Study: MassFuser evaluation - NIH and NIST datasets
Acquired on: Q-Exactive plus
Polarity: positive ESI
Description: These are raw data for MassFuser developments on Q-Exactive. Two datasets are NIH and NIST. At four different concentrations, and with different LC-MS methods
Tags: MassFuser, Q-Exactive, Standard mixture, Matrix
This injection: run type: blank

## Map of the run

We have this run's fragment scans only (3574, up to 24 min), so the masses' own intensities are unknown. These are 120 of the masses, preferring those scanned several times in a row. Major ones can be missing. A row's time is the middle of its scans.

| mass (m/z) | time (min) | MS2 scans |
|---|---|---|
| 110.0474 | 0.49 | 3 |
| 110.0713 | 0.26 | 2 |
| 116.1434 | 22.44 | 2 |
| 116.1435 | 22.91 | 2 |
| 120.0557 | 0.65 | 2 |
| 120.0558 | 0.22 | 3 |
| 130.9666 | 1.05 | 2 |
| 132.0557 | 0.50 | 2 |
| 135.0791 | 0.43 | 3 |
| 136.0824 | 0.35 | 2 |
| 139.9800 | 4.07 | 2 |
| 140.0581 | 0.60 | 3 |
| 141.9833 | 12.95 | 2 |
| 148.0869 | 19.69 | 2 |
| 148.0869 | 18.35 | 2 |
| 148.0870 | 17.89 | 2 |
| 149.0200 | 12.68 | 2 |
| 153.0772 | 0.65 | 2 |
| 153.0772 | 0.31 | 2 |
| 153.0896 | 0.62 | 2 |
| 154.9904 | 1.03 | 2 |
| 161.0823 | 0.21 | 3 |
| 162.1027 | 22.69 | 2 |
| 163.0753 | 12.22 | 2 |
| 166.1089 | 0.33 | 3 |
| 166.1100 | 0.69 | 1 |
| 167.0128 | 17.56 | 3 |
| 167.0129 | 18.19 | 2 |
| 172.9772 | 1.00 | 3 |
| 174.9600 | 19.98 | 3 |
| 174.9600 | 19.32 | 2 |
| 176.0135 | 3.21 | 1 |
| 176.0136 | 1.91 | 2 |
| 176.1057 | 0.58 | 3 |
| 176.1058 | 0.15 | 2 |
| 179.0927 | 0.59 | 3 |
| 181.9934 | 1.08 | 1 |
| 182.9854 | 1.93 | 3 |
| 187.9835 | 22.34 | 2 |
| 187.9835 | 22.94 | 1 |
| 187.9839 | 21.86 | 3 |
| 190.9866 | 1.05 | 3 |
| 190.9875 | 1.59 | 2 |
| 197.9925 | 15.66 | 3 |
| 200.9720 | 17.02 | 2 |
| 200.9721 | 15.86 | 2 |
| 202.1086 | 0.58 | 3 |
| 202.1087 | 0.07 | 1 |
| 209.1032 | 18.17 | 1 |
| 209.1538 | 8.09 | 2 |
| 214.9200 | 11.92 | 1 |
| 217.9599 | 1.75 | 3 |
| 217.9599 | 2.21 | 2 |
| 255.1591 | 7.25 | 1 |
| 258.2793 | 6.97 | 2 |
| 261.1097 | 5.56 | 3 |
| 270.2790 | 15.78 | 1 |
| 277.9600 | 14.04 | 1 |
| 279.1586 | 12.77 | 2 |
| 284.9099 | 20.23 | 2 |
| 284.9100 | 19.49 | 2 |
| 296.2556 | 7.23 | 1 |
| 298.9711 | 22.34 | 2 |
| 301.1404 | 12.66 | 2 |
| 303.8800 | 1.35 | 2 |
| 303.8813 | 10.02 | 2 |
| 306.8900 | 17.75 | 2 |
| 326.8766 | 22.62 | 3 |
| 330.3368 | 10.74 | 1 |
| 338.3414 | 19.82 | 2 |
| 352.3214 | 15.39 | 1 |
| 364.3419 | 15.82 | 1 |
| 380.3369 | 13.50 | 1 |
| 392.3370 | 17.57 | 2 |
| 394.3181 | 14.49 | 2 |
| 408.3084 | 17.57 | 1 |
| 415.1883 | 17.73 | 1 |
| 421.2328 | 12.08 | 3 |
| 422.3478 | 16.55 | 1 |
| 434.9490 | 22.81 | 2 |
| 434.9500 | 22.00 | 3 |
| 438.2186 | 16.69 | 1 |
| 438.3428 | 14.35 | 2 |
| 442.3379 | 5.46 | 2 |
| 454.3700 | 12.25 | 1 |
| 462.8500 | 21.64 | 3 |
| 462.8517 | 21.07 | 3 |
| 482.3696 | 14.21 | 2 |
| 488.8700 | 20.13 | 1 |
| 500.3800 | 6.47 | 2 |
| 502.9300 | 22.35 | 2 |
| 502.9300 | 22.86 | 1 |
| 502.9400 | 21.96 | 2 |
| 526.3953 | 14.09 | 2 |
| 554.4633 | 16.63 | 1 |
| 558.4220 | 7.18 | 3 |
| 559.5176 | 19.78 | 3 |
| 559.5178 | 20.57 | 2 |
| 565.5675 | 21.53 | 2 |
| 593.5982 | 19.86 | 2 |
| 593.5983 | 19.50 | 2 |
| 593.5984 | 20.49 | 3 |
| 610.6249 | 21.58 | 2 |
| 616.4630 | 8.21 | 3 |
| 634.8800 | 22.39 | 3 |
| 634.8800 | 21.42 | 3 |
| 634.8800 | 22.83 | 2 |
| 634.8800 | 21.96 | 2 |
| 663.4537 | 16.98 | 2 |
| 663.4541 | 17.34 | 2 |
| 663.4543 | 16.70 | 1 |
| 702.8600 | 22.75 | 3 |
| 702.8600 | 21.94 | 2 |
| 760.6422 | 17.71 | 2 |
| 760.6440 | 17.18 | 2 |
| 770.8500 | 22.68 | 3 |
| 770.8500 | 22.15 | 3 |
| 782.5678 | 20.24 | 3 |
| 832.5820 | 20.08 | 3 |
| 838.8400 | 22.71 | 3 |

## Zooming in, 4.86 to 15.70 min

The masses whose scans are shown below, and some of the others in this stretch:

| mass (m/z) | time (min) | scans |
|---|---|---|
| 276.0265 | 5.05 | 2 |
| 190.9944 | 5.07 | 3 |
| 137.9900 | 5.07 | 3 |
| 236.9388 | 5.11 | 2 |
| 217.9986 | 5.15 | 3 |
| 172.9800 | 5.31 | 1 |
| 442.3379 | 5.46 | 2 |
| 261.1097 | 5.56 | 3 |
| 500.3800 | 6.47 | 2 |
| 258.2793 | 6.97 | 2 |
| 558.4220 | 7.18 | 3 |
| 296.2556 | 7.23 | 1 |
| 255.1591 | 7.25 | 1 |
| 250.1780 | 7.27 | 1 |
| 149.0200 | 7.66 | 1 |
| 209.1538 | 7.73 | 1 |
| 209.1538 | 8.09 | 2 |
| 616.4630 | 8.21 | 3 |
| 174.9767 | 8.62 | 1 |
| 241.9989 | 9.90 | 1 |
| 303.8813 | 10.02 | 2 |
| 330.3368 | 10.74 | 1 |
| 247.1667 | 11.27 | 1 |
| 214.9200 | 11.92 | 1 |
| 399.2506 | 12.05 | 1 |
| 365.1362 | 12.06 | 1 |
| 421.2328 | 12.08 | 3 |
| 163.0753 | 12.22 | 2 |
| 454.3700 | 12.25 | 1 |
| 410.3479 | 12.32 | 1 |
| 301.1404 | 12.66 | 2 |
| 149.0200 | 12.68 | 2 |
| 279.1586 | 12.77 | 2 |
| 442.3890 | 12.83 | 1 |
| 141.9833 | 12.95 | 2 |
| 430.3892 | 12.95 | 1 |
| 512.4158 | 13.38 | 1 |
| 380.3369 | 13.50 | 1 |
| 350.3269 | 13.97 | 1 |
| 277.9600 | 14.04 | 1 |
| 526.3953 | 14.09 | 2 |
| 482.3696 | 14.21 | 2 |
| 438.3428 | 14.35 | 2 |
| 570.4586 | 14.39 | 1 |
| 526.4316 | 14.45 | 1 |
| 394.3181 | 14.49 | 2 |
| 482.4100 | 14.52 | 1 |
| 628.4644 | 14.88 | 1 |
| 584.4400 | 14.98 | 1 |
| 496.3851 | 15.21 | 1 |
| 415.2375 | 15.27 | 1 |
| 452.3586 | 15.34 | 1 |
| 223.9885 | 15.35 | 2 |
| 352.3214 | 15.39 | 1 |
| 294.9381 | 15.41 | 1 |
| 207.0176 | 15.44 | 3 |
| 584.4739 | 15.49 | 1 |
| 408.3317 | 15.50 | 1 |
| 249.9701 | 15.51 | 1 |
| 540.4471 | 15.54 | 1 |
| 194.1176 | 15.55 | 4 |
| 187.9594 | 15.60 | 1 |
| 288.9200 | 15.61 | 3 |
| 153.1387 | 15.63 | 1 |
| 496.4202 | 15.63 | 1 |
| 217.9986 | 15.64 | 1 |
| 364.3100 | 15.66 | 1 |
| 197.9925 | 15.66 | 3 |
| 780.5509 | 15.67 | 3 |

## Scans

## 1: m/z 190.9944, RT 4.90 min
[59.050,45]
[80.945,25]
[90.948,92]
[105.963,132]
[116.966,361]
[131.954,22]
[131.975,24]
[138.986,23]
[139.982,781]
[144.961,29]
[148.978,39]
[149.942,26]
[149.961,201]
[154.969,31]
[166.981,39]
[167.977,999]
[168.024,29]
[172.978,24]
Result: Likely inorganic or metal-containing ion. (p = 0.80)

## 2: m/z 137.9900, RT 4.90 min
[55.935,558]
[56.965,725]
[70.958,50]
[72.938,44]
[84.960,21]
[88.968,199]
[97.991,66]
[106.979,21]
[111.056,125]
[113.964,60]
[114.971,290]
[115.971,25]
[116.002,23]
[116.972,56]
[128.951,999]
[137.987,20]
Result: Likely inorganic or metal-containing ion. (p = 0.80)

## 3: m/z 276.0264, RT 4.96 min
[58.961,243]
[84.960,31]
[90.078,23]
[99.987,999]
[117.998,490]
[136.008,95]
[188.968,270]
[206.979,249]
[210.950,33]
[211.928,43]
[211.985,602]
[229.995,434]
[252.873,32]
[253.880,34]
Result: Likely inorganic or metal-containing ion. (p = 0.80)

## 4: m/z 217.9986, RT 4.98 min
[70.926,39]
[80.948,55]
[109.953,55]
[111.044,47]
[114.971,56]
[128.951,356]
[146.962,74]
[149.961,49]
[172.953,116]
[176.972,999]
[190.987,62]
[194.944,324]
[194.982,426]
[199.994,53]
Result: Likely inorganic or metal-containing ion. (p = 0.80)

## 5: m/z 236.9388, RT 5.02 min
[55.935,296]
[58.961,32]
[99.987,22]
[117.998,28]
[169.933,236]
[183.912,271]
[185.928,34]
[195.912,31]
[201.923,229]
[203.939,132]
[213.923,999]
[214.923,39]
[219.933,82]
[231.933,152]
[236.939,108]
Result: Likely inorganic or metal-containing ion. (p = 0.80)

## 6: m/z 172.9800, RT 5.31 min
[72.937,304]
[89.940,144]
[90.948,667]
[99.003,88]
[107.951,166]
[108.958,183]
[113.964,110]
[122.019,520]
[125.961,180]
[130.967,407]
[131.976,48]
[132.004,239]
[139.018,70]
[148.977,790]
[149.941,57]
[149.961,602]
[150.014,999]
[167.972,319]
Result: Likely inorganic or metal-containing ion. (p = 0.80)

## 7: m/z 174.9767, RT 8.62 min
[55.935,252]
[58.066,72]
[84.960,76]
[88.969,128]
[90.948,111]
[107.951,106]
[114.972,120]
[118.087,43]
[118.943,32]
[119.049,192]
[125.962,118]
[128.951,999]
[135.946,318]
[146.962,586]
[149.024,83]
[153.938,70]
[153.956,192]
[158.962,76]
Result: Likely inorganic or metal-containing ion. (p = 0.80)

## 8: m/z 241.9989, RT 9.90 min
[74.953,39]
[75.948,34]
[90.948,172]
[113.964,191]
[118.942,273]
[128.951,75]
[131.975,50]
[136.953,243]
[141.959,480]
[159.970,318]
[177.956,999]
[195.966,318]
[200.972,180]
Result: Likely inorganic or metal-containing ion. (p = 0.80)

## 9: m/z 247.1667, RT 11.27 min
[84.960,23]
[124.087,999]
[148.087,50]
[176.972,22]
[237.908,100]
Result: The ion at 124.087 would be the monomer if this is a proton-bound dimer.

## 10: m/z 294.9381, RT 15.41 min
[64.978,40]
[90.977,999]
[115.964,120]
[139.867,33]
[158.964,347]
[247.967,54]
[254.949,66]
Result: Likely salt cluster ion. (p = 0.80)

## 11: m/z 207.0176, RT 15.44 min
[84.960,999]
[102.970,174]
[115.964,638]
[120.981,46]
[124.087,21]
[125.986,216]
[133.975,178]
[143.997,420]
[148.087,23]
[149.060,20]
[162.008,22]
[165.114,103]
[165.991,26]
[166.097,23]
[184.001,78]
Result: Likely inorganic or metal-containing ion. (p = 0.80)

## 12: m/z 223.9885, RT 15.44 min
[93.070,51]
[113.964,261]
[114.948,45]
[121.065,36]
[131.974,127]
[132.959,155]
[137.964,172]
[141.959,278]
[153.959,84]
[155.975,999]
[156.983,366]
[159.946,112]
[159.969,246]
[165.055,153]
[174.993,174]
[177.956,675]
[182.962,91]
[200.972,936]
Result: Likely inorganic or metal-containing ion. (p = 0.80)

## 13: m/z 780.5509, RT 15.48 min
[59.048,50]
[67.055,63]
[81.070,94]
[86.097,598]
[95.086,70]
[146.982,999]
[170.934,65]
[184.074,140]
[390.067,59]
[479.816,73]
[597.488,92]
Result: Tentative composition C42H80NNaO8P+. (p = 0.88).
Peaks:
  59.048 C3H7O+
  67.055 C5H7+
  81.070 C6H9+
  86.097 C5H12N+
  95.086 C7H11+
  146.982 C2H5NaO4P+

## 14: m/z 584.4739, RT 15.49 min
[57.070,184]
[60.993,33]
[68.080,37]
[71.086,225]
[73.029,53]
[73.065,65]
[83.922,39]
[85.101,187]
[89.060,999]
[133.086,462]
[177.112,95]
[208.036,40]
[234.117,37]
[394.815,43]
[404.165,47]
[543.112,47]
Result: [M+NH4]+ of C30H62O9; a weak lead is CCCCCCCCCCCCCCOCCOCCOCCOCCOCCOCCOCCOCCO or something close to it. (p = 0.59). Likely class: Organooxygen compounds.
Peaks:
  57.070 C4H9+
  71.086 C5H11+
  73.029 C3H5O2+
  73.065 C4H9O+
  85.101 C6H13+
  89.060 C4H9O2+
  133.086 C6H13O3+
  177.112 C8H17O4+

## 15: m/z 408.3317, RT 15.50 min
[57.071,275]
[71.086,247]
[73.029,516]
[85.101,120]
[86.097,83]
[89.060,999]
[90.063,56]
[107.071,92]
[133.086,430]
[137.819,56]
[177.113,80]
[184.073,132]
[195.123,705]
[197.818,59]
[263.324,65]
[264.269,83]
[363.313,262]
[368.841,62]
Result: [M+NH4]+ of C21H42O6; a weak lead is 2-[2-[2-(2-dodecoxyethoxy)ethoxy]ethoxy]ethyl formate, CCCCCCCCCCCCOCCOCCOCCOCCOC=O or something close to it. (p = 0.69). Likely class: Carboxylic acids and derivatives.
Peaks:
  57.071 C4H9+
  71.086 C5H11+
  73.029 C3H5O2+
  85.101 C6H13+
  107.071 C4H11O3+
  195.123 C8H19O5+
  264.269 C18H34N+
  363.313 C20H43O5+ (loss of CH3NO)

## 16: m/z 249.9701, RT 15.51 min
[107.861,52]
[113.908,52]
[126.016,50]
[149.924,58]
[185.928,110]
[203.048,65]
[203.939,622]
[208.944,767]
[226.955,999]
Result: Likely inorganic or metal-containing ion. (p = 0.80)

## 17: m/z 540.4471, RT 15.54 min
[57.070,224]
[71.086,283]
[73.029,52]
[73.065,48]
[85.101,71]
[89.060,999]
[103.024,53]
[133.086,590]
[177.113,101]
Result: [M+NH4]+ of C28H58O8; a weak lead is CCCCCCCCCCCCCCOCCOCCOCCOCCOCCOCCOCCO or something close to it. (p = 0.56). Likely class: Organooxygen compounds. This scan alone may not settle the call.
Peaks:
  57.070 C4H9+
  71.086 C5H11+
  73.029 C3H5O2+
  73.065 C4H9O+
  85.101 C6H13+

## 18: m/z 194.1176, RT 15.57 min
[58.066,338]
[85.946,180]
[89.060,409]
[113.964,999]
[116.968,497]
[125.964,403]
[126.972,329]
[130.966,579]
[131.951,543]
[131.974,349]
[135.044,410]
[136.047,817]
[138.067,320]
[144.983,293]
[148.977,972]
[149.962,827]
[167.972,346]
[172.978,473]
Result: Tentative composition C11H16NO2+. This scan alone may not settle the call. Much of the strong signal is not assigned to this ion.

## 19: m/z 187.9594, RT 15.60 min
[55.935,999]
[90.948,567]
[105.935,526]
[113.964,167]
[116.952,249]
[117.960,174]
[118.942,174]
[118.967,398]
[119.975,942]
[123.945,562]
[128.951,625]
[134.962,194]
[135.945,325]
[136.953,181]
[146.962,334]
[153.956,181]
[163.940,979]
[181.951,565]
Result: Likely inorganic or metal-containing ion. (p = 0.80)

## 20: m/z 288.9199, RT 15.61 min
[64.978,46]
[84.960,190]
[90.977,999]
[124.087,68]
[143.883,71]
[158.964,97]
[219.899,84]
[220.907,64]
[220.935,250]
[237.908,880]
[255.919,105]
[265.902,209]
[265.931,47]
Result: Likely inorganic or metal-containing ion. (p = 0.80)

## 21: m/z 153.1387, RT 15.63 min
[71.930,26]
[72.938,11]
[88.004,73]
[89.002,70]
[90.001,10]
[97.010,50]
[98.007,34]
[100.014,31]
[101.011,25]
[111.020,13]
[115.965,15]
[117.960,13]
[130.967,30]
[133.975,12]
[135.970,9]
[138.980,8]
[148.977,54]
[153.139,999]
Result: Tentative composition C9H17N2+. This ion alone may not settle the call.

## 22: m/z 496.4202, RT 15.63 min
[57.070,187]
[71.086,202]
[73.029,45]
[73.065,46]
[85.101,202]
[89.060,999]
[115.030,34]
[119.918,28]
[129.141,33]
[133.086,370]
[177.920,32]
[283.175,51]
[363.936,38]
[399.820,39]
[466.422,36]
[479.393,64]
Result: [M+NH4]+ of C26H54O7; a weak lead is 3,6,9,12,15,18-Hexaoxadotriacontan-1-ol, CCCCCCCCCCCCCCOCCOCCOCCOCCOCCOCCO or something close to it. (p = 0.58). Likely class: Organooxygen compounds.
Peaks:
  57.070 C4H9+
  71.086 C5H11+
  73.029 C3H5O2+
  73.065 C4H9O+
  85.101 C6H13+
  283.175 C12H27O7+
  479.393 C26H55O7+ (loss of NH3)

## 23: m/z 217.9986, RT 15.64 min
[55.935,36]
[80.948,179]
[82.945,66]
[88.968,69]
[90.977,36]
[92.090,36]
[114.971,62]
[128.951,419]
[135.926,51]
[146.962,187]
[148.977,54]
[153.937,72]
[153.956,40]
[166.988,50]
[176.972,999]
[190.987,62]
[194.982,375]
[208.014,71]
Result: Likely inorganic or metal-containing ion. (p = 0.80)

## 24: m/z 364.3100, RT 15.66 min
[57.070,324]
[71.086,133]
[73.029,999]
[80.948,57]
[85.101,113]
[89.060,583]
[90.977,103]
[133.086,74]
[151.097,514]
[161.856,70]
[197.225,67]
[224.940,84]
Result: Likely 2-[2-(2-dodecoxyethoxy)ethoxy]ethyl formate, CCCCCCCCCCCCOCCOCCOCCOC=O or a close isomer (C19H38O5, [M+NH4]+). (p = 0.72).
Peaks:
  57.070 C4H9+
  71.086 C5H11+
  73.029 C3H5O2+
  85.101 C6H13+
  151.097 C6H15O4+
  197.225 C14H29+ (loss of C5H13NO5)

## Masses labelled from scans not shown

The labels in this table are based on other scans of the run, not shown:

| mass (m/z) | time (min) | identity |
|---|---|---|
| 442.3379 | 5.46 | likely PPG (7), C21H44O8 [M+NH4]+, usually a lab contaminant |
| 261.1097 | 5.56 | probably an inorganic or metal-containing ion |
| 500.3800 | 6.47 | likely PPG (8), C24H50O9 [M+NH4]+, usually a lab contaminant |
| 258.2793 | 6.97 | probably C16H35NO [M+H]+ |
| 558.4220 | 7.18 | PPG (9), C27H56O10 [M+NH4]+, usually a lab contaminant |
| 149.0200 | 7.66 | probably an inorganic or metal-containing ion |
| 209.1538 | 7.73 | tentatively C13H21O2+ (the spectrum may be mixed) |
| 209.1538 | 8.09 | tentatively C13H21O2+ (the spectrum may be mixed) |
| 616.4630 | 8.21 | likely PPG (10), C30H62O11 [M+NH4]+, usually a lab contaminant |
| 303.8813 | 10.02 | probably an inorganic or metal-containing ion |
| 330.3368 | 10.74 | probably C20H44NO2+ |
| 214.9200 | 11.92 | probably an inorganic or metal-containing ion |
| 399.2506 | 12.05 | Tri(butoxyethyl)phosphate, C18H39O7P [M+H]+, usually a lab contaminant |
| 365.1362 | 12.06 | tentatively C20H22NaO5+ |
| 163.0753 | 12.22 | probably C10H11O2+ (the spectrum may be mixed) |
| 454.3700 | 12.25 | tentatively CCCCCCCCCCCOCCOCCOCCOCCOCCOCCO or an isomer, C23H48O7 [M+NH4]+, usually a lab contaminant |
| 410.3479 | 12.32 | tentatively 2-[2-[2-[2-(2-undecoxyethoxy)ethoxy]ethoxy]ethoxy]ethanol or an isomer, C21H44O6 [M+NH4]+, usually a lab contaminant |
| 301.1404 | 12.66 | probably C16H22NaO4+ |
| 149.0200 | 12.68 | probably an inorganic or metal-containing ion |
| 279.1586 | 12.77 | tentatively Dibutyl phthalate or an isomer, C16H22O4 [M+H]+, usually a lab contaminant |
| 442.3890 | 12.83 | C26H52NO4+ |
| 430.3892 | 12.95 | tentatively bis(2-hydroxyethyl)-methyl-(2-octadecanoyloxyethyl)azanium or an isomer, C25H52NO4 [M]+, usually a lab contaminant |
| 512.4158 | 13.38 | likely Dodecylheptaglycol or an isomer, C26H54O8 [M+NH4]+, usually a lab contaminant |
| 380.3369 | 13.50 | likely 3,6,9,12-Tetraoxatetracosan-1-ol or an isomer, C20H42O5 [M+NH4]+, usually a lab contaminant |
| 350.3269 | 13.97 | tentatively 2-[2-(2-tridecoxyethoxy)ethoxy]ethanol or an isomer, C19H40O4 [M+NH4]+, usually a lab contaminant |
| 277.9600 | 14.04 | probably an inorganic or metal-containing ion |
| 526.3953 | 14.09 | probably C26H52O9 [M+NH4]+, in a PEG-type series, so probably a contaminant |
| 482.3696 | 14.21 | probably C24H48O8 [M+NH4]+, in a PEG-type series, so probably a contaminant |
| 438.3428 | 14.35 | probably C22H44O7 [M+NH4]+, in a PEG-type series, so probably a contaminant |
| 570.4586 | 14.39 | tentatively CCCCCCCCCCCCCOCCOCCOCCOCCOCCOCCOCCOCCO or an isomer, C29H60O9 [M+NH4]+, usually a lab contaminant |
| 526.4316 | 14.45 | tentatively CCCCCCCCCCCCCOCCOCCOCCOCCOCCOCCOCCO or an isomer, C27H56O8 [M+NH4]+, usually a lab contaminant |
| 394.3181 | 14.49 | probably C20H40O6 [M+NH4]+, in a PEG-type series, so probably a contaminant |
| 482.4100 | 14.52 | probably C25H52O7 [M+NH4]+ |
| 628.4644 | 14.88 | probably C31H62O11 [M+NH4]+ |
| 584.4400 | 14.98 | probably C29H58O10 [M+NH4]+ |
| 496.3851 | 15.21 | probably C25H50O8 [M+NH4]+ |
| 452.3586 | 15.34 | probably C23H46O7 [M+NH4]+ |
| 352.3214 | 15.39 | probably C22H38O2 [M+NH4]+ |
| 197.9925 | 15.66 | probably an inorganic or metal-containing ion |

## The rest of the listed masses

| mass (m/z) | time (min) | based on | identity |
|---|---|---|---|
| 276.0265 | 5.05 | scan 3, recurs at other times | probably an inorganic or metal-containing ion (perhaps background, or a peak's tail) |
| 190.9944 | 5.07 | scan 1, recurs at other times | probably an inorganic or metal-containing ion (perhaps background, or a peak's tail) |
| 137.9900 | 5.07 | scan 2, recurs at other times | probably an inorganic or metal-containing ion (perhaps background, or a peak's tail) |
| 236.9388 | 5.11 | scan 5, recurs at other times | probably an inorganic or metal-containing ion (perhaps background, or a peak's tail) |
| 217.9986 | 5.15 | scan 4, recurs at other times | probably an inorganic or metal-containing ion (perhaps background, or a peak's tail) |
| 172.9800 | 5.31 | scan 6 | probably an inorganic or metal-containing ion |
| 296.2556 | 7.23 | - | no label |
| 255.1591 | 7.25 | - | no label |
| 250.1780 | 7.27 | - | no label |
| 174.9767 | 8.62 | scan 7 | probably an inorganic or metal-containing ion |
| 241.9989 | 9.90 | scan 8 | probably an inorganic or metal-containing ion |
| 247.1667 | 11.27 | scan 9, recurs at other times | no label (perhaps background, or a peak's tail) |
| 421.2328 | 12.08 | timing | probably [M+Na]+ of the molecule that gives 399.2506 (Tri(butoxyethyl)phosphate), usually a lab contaminant |
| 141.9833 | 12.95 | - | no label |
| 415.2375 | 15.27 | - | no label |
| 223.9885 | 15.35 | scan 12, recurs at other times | probably an inorganic or metal-containing ion (perhaps background, or a peak's tail) |
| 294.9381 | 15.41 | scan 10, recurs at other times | probably a salt cluster ion (perhaps background, or a peak's tail) |
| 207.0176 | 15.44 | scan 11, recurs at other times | probably an inorganic or metal-containing ion (perhaps background, or a peak's tail) |
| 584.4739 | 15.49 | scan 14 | tentatively CCCCCCCCCCCCCCOCCOCCOCCOCCOCCOCCOCCOCCO or an isomer, C30H62O9 [M+NH4]+, usually a lab contaminant |
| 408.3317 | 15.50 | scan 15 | tentatively 2-[2-[2-(2-dodecoxyethoxy)ethoxy]ethoxy]ethyl formate or an isomer, C21H42O6 [M+NH4]+, usually a lab contaminant |
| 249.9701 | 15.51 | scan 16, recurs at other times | probably an inorganic or metal-containing ion (perhaps background, or a peak's tail) |
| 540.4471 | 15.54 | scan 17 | tentatively CCCCCCCCCCCCCCOCCOCCOCCOCCOCCOCCOCCO or an isomer, C28H58O8 [M+NH4]+, usually a lab contaminant |
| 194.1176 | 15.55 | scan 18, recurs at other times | tentatively C11H16NO2+ (the spectrum may be mixed) (perhaps background, or a peak's tail) |
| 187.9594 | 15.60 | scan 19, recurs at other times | probably an inorganic or metal-containing ion (perhaps background, or a peak's tail) |
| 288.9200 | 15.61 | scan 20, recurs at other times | probably an inorganic or metal-containing ion (perhaps background, or a peak's tail) |
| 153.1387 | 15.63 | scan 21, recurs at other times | tentatively C9H17N2+ (perhaps background, or a peak's tail) |
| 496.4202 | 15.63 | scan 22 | tentatively 3,6,9,12,15,18-Hexaoxadotriacontan-1-ol or an isomer, C26H54O7 [M+NH4]+, usually a lab contaminant |
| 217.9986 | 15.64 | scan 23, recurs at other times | probably an inorganic or metal-containing ion (perhaps background, or a peak's tail) |
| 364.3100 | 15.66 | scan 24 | likely 2-[2-(2-dodecoxyethoxy)ethoxy]ethyl formate or an isomer, C19H38O5 [M+NH4]+, usually a lab contaminant |
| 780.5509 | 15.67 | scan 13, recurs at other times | tentatively C42H80NNaO8P+ (perhaps background, or a peak's tail) |

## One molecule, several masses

- At 12.05 min, 2 masses probably come from one molecule, Tri(butoxyethyl)phosphate (C18H39O7P), usually a lab contaminant: 399.2506 [M+H]+ and 421.2328 [M+Na]+.